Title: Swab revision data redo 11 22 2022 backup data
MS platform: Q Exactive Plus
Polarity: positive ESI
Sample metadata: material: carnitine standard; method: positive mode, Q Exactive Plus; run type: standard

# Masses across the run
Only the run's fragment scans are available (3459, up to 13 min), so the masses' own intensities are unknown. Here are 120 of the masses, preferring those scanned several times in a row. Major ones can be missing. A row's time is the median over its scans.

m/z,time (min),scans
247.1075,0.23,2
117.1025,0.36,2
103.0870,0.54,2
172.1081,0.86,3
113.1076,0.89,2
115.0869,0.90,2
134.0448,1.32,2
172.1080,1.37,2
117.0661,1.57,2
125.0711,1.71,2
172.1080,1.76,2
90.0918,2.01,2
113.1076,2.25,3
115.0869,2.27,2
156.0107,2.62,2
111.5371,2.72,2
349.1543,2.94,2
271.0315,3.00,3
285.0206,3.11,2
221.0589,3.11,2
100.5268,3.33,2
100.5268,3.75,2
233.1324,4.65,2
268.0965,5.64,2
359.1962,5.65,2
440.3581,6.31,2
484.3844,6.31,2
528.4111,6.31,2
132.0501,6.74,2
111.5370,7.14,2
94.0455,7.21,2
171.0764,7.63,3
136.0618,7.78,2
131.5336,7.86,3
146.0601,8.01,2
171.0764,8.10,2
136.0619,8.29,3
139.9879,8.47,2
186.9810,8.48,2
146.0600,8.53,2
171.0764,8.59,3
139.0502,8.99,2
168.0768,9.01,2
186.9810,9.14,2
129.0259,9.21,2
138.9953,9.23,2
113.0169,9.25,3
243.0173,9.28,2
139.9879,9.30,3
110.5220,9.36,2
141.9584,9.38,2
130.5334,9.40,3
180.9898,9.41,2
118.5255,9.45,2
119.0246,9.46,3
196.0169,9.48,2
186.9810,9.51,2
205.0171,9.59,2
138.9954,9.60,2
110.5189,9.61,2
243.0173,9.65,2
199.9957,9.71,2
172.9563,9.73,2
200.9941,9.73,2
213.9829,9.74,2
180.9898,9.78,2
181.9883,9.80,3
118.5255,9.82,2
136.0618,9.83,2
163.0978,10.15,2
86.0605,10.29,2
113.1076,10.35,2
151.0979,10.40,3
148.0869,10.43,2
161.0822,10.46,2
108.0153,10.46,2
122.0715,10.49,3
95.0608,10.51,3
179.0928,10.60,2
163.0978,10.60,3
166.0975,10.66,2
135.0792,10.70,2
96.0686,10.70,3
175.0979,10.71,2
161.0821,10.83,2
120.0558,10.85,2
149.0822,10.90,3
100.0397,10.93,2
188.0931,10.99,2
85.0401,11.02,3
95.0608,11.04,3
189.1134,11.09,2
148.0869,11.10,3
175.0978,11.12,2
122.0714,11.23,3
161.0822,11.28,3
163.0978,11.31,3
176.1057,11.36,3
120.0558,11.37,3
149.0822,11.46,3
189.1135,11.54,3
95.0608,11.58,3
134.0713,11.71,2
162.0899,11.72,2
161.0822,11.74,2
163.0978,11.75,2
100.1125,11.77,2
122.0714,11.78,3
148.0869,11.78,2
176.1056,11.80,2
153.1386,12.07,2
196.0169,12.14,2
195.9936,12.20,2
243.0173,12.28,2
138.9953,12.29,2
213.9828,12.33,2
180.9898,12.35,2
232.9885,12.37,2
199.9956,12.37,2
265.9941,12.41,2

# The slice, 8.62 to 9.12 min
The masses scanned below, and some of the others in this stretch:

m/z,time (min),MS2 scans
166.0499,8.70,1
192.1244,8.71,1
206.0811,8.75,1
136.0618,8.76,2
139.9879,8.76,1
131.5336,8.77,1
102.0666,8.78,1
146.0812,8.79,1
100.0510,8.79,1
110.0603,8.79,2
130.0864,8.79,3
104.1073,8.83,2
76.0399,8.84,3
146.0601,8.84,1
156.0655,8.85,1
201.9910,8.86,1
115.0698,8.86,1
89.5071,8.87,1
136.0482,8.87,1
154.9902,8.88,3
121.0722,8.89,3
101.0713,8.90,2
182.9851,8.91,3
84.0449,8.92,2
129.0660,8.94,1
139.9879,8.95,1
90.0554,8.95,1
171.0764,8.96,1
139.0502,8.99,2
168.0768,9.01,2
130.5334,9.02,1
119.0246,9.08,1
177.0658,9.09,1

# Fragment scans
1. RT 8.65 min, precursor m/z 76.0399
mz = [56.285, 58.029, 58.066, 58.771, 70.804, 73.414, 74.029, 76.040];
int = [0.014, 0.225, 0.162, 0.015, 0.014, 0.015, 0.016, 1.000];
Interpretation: Ion C2H6NO2+, likely [M+H]+ of C2H5NO2; structure open. Estimated probability 0.99. Class: Carboxylic acids and derivatives.
Chance of each structure for C2H5NO2 [M+H]+:
- Glycine, NCC(=O)O 0.23
- none of these 0.77
Assigned peaks:
- m/z 58.029 C2H4NO+
- m/z 76.040 precursor

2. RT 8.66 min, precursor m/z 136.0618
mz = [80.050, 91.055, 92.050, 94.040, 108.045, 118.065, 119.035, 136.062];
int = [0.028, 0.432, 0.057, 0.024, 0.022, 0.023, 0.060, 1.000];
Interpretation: The ion is C5H6N5+.

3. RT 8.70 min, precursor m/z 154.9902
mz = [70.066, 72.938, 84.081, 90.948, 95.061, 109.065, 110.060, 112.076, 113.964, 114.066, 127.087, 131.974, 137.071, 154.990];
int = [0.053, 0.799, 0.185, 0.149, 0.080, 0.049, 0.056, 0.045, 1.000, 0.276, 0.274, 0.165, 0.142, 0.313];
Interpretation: Likely iron adduct ion: FeC4H7N2O+. Estimated probability 0.90.

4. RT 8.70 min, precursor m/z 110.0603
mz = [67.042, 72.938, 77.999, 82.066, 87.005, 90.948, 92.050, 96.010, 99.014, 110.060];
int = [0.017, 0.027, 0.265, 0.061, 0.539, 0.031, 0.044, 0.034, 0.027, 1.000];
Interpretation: Tentative composition C6H8NO+.

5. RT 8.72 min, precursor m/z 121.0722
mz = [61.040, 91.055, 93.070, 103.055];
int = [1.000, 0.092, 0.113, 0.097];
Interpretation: Tentative composition C2H9N4O2+. Estimated probability 0.64.

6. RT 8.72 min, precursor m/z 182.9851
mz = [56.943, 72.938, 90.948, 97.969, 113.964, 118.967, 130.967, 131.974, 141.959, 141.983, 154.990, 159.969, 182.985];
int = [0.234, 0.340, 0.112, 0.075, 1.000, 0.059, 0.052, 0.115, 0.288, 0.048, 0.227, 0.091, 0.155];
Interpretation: Reads as inorganic or metal-containing ion. Estimated probability 0.80.

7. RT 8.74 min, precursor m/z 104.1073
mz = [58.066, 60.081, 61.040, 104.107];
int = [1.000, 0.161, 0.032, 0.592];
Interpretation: The ion is C5H14NO+. Estimated probability 1.00. Class: Organonitrogen compounds.
Assigned peaks:
- m/z 58.066 C3H8N+
- m/z 60.081 C3H10N+
- m/z 104.107 precursor

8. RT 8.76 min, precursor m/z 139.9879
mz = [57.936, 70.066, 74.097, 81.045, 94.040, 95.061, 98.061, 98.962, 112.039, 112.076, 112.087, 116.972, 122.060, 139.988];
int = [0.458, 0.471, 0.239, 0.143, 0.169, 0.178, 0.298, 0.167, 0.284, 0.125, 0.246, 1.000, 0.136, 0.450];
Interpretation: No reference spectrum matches. No formula scored well.

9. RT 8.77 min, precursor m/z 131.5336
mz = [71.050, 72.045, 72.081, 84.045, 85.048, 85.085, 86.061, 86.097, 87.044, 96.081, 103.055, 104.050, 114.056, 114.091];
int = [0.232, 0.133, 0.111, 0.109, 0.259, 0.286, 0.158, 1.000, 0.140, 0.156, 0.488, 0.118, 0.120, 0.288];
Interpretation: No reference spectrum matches. No formula scored well.

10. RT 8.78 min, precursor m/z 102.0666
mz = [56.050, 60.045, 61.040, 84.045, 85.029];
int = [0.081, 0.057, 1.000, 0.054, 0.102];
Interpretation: Tentative composition C3H8N3O+. Estimated probability 0.84.
Assigned peaks:
- m/z 60.045 C2H6NO+

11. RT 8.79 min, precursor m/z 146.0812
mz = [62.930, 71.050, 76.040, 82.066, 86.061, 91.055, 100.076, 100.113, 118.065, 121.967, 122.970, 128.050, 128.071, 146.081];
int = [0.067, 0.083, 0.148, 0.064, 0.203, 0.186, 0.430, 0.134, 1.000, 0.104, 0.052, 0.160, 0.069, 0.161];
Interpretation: Ion C6H12NO3+, likely [M+H]+ of C6H11NO3; structure open.

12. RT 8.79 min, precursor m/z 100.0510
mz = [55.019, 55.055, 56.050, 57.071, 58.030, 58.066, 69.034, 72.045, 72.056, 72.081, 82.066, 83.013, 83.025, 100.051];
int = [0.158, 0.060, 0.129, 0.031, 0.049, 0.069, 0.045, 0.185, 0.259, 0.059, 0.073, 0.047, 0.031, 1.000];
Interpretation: Tentative composition C3H6N3O+.

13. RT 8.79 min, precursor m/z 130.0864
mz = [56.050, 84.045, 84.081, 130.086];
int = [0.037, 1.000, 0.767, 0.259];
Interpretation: [M+H]+ of C6H11NO2; best candidate, uncertain: Pipecolic acid, O=C(O)C1CCCCN1. Estimated probability 0.70. Class: Carboxylic acids and derivatives.
Chance of each structure for C6H11NO2 [M+H]+:
- Pipecolic acid, O=C(O)C1CCCCN1 0.70
- none of these 0.30
Assigned peaks:
- m/z 84.045 C4H6NO+
- m/z 84.081 C5H10N+
- m/z 130.086 precursor

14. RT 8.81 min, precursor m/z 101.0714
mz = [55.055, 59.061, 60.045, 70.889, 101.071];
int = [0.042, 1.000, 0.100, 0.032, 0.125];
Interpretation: Ion C4H9N2O+, likely [M+H]+ of C4H8N2O; structure open. Estimated probability 0.77.
Chance of each structure for C4H8N2O [M+H]+:
- N-(1-aminoethenyl)acetamide, C=C(N)NC(C)=O 0.12
- N-(methyliminomethyl)acetamide, CN=CNC(C)=O 0.07
- none of these 0.81
Assigned peaks:
- m/z 59.061 C2H7N2+
- m/z 60.045 C2H6NO+
- m/z 101.071 precursor

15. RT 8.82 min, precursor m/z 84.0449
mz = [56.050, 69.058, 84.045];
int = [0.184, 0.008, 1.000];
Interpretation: Ion C4H6NO+, likely [M+H]+ of C4H5NO; structure open. Estimated probability 0.80.
Assigned peaks:
- m/z 56.050 C3H6N+
- m/z 84.045 precursor

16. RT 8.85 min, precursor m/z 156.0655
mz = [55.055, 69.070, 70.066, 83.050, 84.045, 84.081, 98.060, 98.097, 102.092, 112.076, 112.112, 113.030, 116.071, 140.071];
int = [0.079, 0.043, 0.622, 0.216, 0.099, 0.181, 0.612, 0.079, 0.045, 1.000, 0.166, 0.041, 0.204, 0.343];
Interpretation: The ion is C7H10NO3+. Estimated probability 0.99.
Assigned peaks:
- m/z 55.055 C4H7+
- m/z 69.070 C5H9+
- m/z 70.066 C4H8N+
- m/z 83.050 C5H7O+
- m/z 84.045 C4H6NO+
- m/z 84.081 C5H10N+
- m/z 98.060 C5H8NO+
- m/z 112.076 C6H10NO+

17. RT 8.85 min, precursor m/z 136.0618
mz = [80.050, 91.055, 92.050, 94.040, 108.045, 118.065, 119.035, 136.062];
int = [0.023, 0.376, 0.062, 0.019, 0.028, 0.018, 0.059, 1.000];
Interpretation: The ion is C5H6N5+.

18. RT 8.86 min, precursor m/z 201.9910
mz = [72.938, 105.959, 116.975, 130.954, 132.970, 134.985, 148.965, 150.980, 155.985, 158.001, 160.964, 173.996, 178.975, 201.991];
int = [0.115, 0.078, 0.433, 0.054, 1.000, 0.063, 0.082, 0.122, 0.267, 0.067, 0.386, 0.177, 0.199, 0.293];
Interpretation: Reads as inorganic or metal-containing ion. Estimated probability 0.80.

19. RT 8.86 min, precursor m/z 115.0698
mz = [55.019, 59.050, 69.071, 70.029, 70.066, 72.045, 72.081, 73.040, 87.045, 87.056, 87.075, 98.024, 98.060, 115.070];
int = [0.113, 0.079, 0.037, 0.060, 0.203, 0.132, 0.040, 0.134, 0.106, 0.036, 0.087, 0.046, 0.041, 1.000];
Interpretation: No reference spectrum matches. No formula scored well. Precursor loses CO to 87.075.

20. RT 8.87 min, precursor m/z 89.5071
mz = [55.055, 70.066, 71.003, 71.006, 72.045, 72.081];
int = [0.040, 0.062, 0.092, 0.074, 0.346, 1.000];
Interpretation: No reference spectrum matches. No formula scored well.

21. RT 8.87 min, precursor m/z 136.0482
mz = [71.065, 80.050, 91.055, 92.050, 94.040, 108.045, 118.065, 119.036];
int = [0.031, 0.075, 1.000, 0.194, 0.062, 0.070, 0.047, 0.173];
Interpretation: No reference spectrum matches. No formula scored well.

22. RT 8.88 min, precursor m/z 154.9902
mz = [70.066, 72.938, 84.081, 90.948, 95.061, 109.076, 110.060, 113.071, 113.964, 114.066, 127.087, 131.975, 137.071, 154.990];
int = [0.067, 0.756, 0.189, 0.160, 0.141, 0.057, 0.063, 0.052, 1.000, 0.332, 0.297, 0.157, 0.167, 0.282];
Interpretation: Likely iron adduct ion: FeC4H7N2O+. Estimated probability 0.95.

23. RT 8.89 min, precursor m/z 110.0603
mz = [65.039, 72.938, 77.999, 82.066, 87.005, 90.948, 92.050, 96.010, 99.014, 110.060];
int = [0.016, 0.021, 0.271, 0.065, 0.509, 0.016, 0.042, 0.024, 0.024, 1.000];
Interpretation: Tentative composition C6H8NO+.

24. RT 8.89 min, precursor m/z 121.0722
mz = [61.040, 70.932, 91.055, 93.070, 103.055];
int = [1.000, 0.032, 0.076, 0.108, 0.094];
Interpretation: Tentative composition C2H9N4O2+. Estimated probability 0.64.

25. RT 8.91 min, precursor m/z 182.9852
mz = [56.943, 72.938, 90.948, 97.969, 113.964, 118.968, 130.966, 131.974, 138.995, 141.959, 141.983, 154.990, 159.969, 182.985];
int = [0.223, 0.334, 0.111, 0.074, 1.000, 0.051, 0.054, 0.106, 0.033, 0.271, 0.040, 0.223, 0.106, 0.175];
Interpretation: Reads as inorganic or metal-containing ion. Estimated probability 0.80.

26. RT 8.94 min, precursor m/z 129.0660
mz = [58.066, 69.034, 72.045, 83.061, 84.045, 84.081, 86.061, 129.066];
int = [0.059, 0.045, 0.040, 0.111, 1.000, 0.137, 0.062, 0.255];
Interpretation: Likely Glutamine, NC(=O)CCC(N)C(=O)O (C5H10N2O3, [M+H-H2O]+). Estimated probability 0.87. Class: Carboxylic acids and derivatives.
Chance of each structure for C5H10N2O3 [M+H-H2O]+:
- Glutamine, NC(=O)CCC(N)C(=O)O 0.87
- none of these 0.13
Assigned peaks:
- m/z 58.066 C3H8N+
- m/z 69.034 C4H5O+
- m/z 72.045 C3H6NO+
- m/z 83.061 C4H7N2+
- m/z 84.045 C4H6NO+
- m/z 86.061 C4H8NO+
- m/z 129.066 precursor

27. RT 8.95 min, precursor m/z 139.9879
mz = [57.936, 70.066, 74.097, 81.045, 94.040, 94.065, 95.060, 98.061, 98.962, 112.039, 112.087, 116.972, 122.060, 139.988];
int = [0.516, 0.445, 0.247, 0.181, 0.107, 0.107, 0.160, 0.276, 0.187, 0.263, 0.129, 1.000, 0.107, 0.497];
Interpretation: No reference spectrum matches. No formula scored well.

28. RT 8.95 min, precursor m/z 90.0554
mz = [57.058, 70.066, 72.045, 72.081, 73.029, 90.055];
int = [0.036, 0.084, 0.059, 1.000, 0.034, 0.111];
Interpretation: The ion is C3H8NO2+. Some main peaks are unassigned, so the spectrum may be mixed.

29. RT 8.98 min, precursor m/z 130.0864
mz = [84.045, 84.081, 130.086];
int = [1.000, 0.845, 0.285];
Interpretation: [M+H]+ of C6H11NO2; best candidate, uncertain: Pipecolic acid, O=C(O)C1CCCCN1. Estimated probability 0.70. Class: Carboxylic acids and derivatives.
Chance of each structure for C6H11NO2 [M+H]+:
- Pipecolic acid, O=C(O)C1CCCCN1 0.70
- none of these 0.30
Assigned peaks:
- m/z 84.045 C4H6NO+
- m/z 84.081 C5H10N+
- m/z 130.086 precursor

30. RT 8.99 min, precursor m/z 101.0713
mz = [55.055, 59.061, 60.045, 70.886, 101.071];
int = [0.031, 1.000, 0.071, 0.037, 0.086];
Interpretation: Ion C4H9N2O+, likely [M+H]+ of C4H8N2O; structure open. Estimated probability 0.77.
Chance of each structure for C4H8N2O [M+H]+:
- N-(1-aminoethenyl)acetamide, C=C(N)NC(C)=O 0.12
- N-(methyliminomethyl)acetamide, CN=CNC(C)=O 0.07
- none of these 0.81
Assigned peaks:
- m/z 59.061 C2H7N2+
- m/z 60.045 C2H6NO+
- m/z 101.071 precursor

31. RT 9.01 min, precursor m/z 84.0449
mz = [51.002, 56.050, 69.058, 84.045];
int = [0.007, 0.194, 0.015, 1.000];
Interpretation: Ion C4H6NO+, likely [M+H]+ of C4H5NO; structure open. This scan alone may not settle the call. Estimated probability 0.75.
Assigned peaks:
- m/z 56.050 C3H6N+
- m/z 84.045 precursor

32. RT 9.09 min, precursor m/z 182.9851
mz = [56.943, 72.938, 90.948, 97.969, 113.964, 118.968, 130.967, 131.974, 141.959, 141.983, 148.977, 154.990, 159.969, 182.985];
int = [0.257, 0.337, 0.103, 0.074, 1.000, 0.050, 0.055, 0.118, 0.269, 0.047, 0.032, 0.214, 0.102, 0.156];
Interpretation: Reads as inorganic or metal-containing ion. Estimated probability 0.80.

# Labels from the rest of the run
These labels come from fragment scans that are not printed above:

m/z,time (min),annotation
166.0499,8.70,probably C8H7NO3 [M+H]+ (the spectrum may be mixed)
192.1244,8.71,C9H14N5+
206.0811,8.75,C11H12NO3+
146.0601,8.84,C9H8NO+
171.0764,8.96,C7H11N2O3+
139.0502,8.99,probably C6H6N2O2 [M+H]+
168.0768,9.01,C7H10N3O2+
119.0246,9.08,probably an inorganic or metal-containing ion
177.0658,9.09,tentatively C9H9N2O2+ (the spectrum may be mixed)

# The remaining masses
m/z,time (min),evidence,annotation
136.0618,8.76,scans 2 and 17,probably C5H6N5+
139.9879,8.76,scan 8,no label
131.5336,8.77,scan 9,no label
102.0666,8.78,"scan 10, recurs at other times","tentatively C3H8N3O+ (perhaps background, or a peak's tail)"
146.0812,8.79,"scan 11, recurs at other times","probably C6H11NO3 [M+H]+ (perhaps background, or a peak's tail)"
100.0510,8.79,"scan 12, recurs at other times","tentatively C3H6N3O+ (perhaps background, or a peak's tail)"
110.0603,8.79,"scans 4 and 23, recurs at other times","tentatively C6H8NO+ (perhaps background, or a peak's tail)"
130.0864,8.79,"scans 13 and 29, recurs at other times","tentatively Pipecolic acid, C6H11NO2 [M+H]+ (perhaps background, or a peak's tail)"
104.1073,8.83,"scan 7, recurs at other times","C5H14NO+ (perhaps background, or a peak's tail)"
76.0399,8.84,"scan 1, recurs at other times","probably C2H5NO2 [M+H]+ (perhaps background, or a peak's tail)"
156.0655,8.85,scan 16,C7H10NO3+
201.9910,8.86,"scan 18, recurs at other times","probably an inorganic or metal-containing ion (perhaps background, or a peak's tail)"
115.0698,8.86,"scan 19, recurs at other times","no label (perhaps background, or a peak's tail)"
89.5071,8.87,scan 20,no label
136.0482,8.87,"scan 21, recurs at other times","no label (perhaps background, or a peak's tail)"
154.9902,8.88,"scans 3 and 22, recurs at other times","probably an iron adduct ion (perhaps background, or a peak's tail)"
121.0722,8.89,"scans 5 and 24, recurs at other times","tentatively C2H9N4O2+ (perhaps background, or a peak's tail)"
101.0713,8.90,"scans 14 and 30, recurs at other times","probably C4H8N2O [M+H]+ (perhaps background, or a peak's tail)"
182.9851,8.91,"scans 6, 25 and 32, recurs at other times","probably an inorganic or metal-containing ion (perhaps background, or a peak's tail)"
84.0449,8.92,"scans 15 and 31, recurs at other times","probably C4H5NO [M+H]+ (perhaps background, or a peak's tail)"
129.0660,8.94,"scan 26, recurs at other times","likely Glutamine, C5H10N2O3 [M+H-H2O]+ (perhaps background, or a peak's tail)"
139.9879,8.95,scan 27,no label
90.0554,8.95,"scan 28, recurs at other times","probably C3H8NO2+ (the spectrum may be mixed) (perhaps background, or a peak's tail)"
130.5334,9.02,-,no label